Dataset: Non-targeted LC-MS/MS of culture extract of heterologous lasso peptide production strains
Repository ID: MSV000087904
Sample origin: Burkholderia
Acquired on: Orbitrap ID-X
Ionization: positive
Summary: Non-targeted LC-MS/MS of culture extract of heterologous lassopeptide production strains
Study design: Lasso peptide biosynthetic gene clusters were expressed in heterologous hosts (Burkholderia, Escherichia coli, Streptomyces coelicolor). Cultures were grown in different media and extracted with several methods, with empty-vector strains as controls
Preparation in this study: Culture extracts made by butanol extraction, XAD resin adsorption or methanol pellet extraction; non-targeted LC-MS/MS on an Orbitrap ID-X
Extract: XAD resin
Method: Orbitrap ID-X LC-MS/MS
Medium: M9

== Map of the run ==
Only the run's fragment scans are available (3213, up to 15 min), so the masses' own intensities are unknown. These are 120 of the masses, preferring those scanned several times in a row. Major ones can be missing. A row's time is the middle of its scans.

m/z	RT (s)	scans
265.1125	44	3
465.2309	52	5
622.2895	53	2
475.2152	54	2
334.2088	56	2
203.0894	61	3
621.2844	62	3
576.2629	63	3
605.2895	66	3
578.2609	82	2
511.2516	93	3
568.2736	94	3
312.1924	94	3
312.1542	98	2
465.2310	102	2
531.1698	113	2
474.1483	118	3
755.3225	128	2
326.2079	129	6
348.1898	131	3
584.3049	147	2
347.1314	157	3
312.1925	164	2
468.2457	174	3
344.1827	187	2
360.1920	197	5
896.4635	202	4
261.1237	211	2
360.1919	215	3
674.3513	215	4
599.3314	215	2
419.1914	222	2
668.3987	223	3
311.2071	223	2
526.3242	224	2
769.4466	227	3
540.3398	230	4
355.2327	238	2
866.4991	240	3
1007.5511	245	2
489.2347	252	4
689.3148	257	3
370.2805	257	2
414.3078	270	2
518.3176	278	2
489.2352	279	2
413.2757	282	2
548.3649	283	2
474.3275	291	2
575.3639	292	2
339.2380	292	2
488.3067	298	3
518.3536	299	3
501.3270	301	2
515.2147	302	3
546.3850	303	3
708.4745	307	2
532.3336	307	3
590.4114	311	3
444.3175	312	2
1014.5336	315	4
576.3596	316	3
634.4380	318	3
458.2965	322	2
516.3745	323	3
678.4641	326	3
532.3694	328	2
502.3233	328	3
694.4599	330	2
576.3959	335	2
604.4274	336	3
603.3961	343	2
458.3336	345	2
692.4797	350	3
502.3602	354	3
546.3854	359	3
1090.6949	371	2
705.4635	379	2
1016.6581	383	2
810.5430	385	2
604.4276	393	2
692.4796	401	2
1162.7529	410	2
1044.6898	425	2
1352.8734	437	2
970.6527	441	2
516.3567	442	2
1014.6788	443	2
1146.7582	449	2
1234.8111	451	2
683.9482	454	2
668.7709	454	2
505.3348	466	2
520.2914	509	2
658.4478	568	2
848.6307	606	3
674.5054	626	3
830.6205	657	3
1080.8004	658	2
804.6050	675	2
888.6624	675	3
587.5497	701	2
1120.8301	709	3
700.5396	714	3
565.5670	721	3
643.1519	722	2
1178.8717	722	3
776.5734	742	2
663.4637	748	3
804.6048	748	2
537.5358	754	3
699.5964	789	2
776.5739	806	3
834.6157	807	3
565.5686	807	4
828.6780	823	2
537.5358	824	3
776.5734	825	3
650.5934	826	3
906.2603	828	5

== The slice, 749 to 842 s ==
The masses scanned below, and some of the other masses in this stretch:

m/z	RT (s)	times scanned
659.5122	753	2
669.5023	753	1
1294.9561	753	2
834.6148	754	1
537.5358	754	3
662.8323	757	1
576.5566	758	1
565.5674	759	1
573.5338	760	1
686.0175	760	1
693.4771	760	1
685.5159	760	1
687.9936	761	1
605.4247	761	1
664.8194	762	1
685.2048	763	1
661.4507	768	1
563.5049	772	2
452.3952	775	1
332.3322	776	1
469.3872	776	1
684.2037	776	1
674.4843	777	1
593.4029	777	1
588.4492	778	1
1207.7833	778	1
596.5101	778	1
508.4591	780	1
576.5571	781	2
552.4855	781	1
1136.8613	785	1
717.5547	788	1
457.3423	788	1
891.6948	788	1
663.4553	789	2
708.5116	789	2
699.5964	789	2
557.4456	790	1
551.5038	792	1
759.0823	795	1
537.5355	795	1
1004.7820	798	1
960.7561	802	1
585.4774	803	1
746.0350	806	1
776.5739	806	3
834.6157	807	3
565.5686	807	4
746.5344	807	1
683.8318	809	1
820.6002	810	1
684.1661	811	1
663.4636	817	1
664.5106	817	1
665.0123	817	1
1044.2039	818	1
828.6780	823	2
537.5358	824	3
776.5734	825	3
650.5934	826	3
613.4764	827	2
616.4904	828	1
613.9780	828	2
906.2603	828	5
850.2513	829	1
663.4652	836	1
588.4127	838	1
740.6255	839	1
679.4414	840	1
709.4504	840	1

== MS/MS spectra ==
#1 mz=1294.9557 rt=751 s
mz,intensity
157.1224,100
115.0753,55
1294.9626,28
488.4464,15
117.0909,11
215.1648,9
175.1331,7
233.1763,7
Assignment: Tentative composition C66H136NO22+. Another ion of the same compound would help confirm this.

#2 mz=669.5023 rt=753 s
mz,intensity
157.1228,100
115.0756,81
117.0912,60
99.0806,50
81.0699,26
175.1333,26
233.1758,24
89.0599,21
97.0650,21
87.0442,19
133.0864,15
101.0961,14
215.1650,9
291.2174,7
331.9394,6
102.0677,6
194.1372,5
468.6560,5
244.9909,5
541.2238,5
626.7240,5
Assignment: Fragments with one fitting formula: 157.1228 C9H17O2+, 117.0912 C6H13O2+, 115.0756 C6H11O2+, 99.0806 C6H11O+, 81.0699 C6H9+.

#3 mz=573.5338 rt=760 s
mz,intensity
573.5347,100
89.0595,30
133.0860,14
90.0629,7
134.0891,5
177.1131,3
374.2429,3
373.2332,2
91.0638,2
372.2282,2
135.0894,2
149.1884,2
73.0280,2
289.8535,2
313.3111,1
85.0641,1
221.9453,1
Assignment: Fragments with one fitting formula: 89.0595 C4H9O2+, 73.0280 C3H5O2+. Possible markers: 89.0595 (polyethylene glycol unit).

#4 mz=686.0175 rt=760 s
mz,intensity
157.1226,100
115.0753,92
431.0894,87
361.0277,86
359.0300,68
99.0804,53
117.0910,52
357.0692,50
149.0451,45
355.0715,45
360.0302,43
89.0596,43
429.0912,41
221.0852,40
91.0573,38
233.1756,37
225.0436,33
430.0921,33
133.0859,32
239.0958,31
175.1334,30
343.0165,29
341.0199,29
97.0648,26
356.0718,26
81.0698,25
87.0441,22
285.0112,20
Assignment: Fragments with one fitting formula: 157.1226 C9H17O2+, 117.0910 C6H13O2+, 115.0753 C6H11O2+, 99.0804 C6H11O+, 89.0596 C4H9O2+. Possible markers: 89.0596 (polyethylene glycol unit).

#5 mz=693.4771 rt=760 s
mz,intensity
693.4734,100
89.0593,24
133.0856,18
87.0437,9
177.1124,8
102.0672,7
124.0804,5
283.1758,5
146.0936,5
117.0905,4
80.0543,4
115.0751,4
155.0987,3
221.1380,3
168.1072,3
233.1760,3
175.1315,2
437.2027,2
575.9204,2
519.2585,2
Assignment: Ion C34H70NaO12+, likely [M+Na]+ of C34H70O12; structure open. Another ion of the same compound would help confirm this.

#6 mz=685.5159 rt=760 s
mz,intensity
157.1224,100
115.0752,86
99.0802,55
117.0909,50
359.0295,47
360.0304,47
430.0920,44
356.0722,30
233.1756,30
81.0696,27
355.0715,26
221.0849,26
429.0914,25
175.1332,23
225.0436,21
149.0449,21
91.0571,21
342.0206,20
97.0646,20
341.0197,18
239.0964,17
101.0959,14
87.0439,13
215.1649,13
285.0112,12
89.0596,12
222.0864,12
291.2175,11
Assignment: Fragments with one fitting formula: 157.1224 C9H17O2+, 117.0909 C6H13O2+, 115.0752 C6H11O2+, 99.0802 C6H11O+, 81.0696 C6H9+.

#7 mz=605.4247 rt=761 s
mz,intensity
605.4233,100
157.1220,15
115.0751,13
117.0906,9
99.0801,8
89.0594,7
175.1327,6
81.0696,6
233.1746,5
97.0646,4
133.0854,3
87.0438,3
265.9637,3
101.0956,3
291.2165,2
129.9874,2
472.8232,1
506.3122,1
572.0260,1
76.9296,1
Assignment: [M+Na]+ of C30H62O10; probably Polidocanol, CCCCCCCCCCCCOCCOCCOCCOCCOCCOCCOCCOCCOCCO or a near isomer. Another ion of the same compound would help confirm this.

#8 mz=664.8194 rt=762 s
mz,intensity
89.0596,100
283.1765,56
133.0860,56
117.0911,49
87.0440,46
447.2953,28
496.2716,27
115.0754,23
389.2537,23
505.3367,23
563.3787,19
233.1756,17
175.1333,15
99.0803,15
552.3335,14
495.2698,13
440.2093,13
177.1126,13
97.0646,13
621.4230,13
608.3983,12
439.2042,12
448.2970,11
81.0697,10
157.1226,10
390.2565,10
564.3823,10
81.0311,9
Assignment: Fragments with one fitting formula: 117.0911 C6H13O2+, 115.0754 C6H11O2+, 99.0803 C6H11O+, 89.0596 C4H9O2+, 87.0440 C4H7O2+. Possible markers: 89.0596 (polyethylene glycol unit).

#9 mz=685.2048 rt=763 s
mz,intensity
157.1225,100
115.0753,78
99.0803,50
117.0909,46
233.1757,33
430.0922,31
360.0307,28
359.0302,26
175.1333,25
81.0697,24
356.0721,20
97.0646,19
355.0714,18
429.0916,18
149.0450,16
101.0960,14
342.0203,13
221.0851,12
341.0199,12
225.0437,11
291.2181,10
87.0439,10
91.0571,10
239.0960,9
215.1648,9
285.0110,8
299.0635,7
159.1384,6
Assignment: Fragments with one fitting formula: 157.1225 C9H17O2+, 117.0909 C6H13O2+, 115.0753 C6H11O2+, 99.0803 C6H11O+, 81.0697 C6H9+.

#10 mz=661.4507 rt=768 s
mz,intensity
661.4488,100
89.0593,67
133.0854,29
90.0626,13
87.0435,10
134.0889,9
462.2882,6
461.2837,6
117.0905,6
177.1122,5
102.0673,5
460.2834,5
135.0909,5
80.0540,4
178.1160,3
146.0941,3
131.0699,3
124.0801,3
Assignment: Fragments with one fitting formula: 131.0699 C6H11O3+, 89.0593 C4H9O2+, 87.0435 C4H7O2+. Possible markers: 89.0593 (polyethylene glycol unit).

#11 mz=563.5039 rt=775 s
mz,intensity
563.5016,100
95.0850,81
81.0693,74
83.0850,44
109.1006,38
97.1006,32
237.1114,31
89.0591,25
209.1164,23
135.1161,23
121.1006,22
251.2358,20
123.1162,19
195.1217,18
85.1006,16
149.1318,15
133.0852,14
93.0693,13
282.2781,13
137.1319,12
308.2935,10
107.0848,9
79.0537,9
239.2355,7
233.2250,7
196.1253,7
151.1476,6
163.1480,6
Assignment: Tentative composition C36H67O4+.

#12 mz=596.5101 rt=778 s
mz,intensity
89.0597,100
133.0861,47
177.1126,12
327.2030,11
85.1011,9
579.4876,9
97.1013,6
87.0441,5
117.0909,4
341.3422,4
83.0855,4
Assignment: [M+NH4]+ of C32H66O8; a weak lead is CCCCCCCCCCCCCCCCCCOCCOCCOCCOCCOCCOCCOCCO or something close to it. Class: Organooxygen compounds.

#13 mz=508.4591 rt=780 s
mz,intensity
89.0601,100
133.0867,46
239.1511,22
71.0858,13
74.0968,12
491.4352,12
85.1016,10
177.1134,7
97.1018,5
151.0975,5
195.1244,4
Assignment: [M+NH4]+ of C28H58O6; a weak lead is 2-[2-[2-[2-(2-octadecoxyethoxy)ethoxy]ethoxy]ethoxy]ethanol, CCCCCCCCCCCCCCCCCCOCCOCCOCCOCCOCCO or something close to it.

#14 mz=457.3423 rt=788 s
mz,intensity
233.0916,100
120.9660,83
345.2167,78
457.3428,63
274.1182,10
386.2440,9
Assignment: [M+Na]+ of C24H51O4P, probably Tris(2-ethylhexyl)phosphate, CCCCC(CC)COP(=O)(OCC(CC)CCCC)OCC(CC)CCCC. Class: Organic phosphoric acids and derivatives.
Chance of each structure for C24H51O4P [M+Na]+:
Tris(2-ethylhexyl)phosphate, CCCCC(CC)COP(=O)(OCC(CC)CCCC)OCC(CC)CCCC 0.85
trioctyl phosphate, CCCCCCCCOP(=O)(OCCCCCCCC)OCCCCCCCC 0.05
other 0.10

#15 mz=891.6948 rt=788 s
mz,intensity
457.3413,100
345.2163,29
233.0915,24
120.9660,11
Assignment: Appears at about the same time as scan 14, and the two masses fit one molecule, C24H51O4P, as [M+Na]+ there and [2M+Na]+ here. That would make the ion C48H102NaO8P2+.

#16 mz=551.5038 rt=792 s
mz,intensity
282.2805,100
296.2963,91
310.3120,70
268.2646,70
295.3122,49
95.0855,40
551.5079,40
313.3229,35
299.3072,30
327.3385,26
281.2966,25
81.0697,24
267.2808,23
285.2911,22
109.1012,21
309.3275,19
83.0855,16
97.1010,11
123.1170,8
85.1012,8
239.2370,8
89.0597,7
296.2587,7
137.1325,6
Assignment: Fragments with one fitting formula: 109.1012 C8H13+, 97.1010 C7H13+, 95.0855 C7H11+, 83.0855 C6H11+, 81.0697 C6H9+.

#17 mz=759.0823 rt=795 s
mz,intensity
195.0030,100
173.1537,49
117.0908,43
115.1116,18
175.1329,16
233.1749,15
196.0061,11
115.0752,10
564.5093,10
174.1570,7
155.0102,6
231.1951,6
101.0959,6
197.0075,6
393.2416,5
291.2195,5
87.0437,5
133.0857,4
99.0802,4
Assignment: Fragments with one fitting formula: 173.1537 C10H21O2+, 117.0908 C6H13O2+, 115.1116 C7H15O+, 115.0752 C6H11O2+, 101.0959 C6H13O+.

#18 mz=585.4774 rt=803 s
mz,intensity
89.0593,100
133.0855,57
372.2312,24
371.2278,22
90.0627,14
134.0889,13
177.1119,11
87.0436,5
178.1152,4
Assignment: [M+NH4]+ of C30H62O9; a weak lead is CCCCCCCCCCCCCCOCCOCCOCCOCCOCCOCCOCCOCCO or something close to it. What was isolated is the M+1 isotope of that ion.

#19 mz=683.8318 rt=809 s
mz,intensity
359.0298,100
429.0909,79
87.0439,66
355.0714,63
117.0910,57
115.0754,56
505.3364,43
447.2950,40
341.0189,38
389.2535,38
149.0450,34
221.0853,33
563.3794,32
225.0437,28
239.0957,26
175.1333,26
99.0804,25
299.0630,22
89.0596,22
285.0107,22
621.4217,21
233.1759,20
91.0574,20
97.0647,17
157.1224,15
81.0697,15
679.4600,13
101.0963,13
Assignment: Fragments with one fitting formula: 117.0910 C6H13O2+, 115.0754 C6H11O2+, 99.0804 C6H11O+, 89.0596 C4H9O2+, 87.0439 C4H7O2+. Possible markers: 89.0596 (polyethylene glycol unit).

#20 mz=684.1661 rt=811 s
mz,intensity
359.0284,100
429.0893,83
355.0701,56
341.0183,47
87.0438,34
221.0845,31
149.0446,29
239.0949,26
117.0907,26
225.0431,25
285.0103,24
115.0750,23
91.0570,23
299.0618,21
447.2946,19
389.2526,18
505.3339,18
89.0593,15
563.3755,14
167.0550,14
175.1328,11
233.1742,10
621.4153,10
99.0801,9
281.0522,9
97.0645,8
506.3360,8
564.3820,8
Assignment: Fragments with one fitting formula: 149.0446 C5H9O5+, 117.0907 C6H13O2+, 115.0750 C6H11O2+, 89.0593 C4H9O2+, 87.0438 C4H7O2+.

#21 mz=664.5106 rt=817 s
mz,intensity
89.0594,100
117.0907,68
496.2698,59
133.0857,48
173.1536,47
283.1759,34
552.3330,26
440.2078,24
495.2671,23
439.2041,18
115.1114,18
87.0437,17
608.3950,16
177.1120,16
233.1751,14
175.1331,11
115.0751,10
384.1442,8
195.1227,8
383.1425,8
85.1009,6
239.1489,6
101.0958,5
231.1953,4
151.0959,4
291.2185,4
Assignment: Fragments with one fitting formula: 173.1536 C10H21O2+, 117.0907 C6H13O2+, 115.1114 C7H15O+, 89.0594 C4H9O2+, 87.0437 C4H7O2+. Possible markers: 89.0594 (polyethylene glycol unit).

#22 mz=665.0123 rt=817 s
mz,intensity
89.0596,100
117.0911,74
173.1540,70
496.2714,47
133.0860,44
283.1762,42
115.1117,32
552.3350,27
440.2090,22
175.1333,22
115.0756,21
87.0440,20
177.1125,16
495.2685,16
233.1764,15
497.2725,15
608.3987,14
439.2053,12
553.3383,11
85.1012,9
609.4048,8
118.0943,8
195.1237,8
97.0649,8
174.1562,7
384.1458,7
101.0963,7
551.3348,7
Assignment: Fragments with one fitting formula: 173.1540 C10H21O2+, 117.0911 C6H13O2+, 115.1117 C7H15O+, 115.0756 C6H11O2+, 89.0596 C4H9O2+. Possible markers: 89.0596 (polyethylene glycol unit).

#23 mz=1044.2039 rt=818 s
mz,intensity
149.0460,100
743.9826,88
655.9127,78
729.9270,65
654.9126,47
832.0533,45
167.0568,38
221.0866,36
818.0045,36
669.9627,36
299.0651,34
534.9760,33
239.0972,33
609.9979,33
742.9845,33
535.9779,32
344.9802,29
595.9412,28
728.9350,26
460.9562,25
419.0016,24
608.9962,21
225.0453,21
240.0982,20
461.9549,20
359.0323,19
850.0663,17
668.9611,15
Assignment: Fragments with one fitting formula: 167.0568 C6H7N4O2+, 149.0460 C6H5N4O+.

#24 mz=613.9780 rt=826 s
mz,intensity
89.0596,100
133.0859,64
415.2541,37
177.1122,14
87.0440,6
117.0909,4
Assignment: Fragments with one fitting formula: 89.0596 C4H9O2+, 87.0440 C4H7O2+. Possible markers: 89.0596 (polyethylene glycol unit).

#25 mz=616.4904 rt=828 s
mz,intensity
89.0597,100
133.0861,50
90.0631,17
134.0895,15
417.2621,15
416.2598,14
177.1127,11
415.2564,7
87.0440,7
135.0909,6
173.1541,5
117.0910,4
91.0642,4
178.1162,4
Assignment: Tentative composition C31H68NO10+. What was isolated is the M+2 isotope of that ion.

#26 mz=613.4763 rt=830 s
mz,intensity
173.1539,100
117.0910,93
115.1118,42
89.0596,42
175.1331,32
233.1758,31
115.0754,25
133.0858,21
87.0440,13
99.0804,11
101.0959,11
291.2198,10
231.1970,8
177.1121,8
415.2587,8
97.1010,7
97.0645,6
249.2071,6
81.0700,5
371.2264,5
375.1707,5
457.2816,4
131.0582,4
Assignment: Fragments with one fitting formula: 173.1539 C10H21O2+, 117.0910 C6H13O2+, 115.1118 C7H15O+, 115.0754 C6H11O2+, 89.0596 C4H9O2+. Possible markers: 89.0596 (polyethylene glycol unit).

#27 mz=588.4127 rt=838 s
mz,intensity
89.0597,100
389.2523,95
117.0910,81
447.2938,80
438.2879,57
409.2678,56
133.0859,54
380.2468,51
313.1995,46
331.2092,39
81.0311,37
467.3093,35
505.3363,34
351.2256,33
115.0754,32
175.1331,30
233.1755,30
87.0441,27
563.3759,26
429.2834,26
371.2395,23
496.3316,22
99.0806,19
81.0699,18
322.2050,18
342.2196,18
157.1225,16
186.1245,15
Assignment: Fragments with one fitting formula: 117.0910 C6H13O2+, 115.0754 C6H11O2+, 99.0806 C6H11O+, 89.0597 C4H9O2+, 87.0441 C4H7O2+. Possible markers: 89.0597 (polyethylene glycol unit).

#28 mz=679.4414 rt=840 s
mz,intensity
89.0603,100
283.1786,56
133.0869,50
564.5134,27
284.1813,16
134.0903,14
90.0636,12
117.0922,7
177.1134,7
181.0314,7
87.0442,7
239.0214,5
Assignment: Tentative composition C36H64NaO10+. This spectrum alone may not be enough to confirm it.

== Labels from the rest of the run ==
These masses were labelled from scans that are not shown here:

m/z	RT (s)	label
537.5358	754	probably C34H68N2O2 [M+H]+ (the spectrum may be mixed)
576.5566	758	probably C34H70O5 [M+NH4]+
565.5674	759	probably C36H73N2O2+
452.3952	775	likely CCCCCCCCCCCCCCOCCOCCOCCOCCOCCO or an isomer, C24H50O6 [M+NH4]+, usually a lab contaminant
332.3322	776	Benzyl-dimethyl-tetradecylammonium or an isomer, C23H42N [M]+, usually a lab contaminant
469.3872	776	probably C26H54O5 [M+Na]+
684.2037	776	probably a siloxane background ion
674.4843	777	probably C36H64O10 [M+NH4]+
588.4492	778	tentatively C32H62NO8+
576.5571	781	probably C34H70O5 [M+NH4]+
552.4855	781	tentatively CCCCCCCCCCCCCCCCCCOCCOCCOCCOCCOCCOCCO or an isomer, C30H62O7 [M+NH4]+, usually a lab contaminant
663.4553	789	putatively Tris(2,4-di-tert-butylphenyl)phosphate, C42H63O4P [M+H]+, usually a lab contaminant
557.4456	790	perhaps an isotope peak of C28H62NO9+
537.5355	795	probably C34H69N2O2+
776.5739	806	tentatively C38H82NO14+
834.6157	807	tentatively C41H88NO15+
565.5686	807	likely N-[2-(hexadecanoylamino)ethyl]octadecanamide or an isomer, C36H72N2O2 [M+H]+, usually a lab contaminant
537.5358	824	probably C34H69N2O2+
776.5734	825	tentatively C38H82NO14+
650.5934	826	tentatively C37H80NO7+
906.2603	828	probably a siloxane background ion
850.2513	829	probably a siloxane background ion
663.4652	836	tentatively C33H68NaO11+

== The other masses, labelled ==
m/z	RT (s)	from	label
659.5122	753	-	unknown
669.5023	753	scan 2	unknown
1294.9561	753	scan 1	tentatively C66H136NO22+
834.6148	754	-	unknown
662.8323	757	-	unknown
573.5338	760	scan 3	unknown
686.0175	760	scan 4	unknown
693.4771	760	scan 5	probably C34H70O12 [M+Na]+
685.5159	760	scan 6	unknown
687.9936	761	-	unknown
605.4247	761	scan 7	likely Polidocanol or an isomer, C30H62O10 [M+Na]+, usually a lab contaminant
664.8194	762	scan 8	unknown
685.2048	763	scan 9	unknown
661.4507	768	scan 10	unknown
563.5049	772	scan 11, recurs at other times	tentatively C36H67O4+ (perhaps background, or a peak's tail)
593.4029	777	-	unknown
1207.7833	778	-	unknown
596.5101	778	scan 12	tentatively CCCCCCCCCCCCCCCCCCOCCOCCOCCOCCOCCOCCOCCO or an isomer, C32H66O8 [M+NH4]+, usually a lab contaminant
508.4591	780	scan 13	tentatively 2-[2-[2-[2-(2-octadecoxyethoxy)ethoxy]ethoxy]ethoxy]ethanol or an isomer, C28H58O6 [M+NH4]+, usually a lab contaminant
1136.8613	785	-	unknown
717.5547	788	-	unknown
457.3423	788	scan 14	likely Tris(2-ethylhexyl)phosphate, C24H51O4P [M+Na]+, usually a lab contaminant
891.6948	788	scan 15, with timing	probably [2M+Na]+ of the molecule that gives 457.3423 (likely Tris(2-ethylhexyl)phosphate), usually a lab contaminant
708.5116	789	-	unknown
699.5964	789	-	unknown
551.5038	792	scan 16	unknown
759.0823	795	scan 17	unknown
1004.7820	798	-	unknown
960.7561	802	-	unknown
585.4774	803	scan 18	perhaps an isotope peak of C30H66NO9+
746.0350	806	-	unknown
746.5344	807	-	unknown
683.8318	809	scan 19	unknown
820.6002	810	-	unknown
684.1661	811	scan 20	unknown
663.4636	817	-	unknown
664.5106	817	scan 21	unknown
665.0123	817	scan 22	unknown
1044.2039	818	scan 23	unknown
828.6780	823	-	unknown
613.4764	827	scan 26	unknown
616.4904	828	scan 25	perhaps an isotope peak of C31H68NO10+
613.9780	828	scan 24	unknown
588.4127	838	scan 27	unknown
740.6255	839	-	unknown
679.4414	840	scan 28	tentatively C36H64NaO10+
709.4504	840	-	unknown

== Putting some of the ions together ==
- At 788 s, 2 masses probably come from one molecule, likely Tris(2-ethylhexyl)phosphate (C24H51O4P), usually a lab contaminant: 457.3423 [M+Na]+ and 891.6948 [2M+Na]+.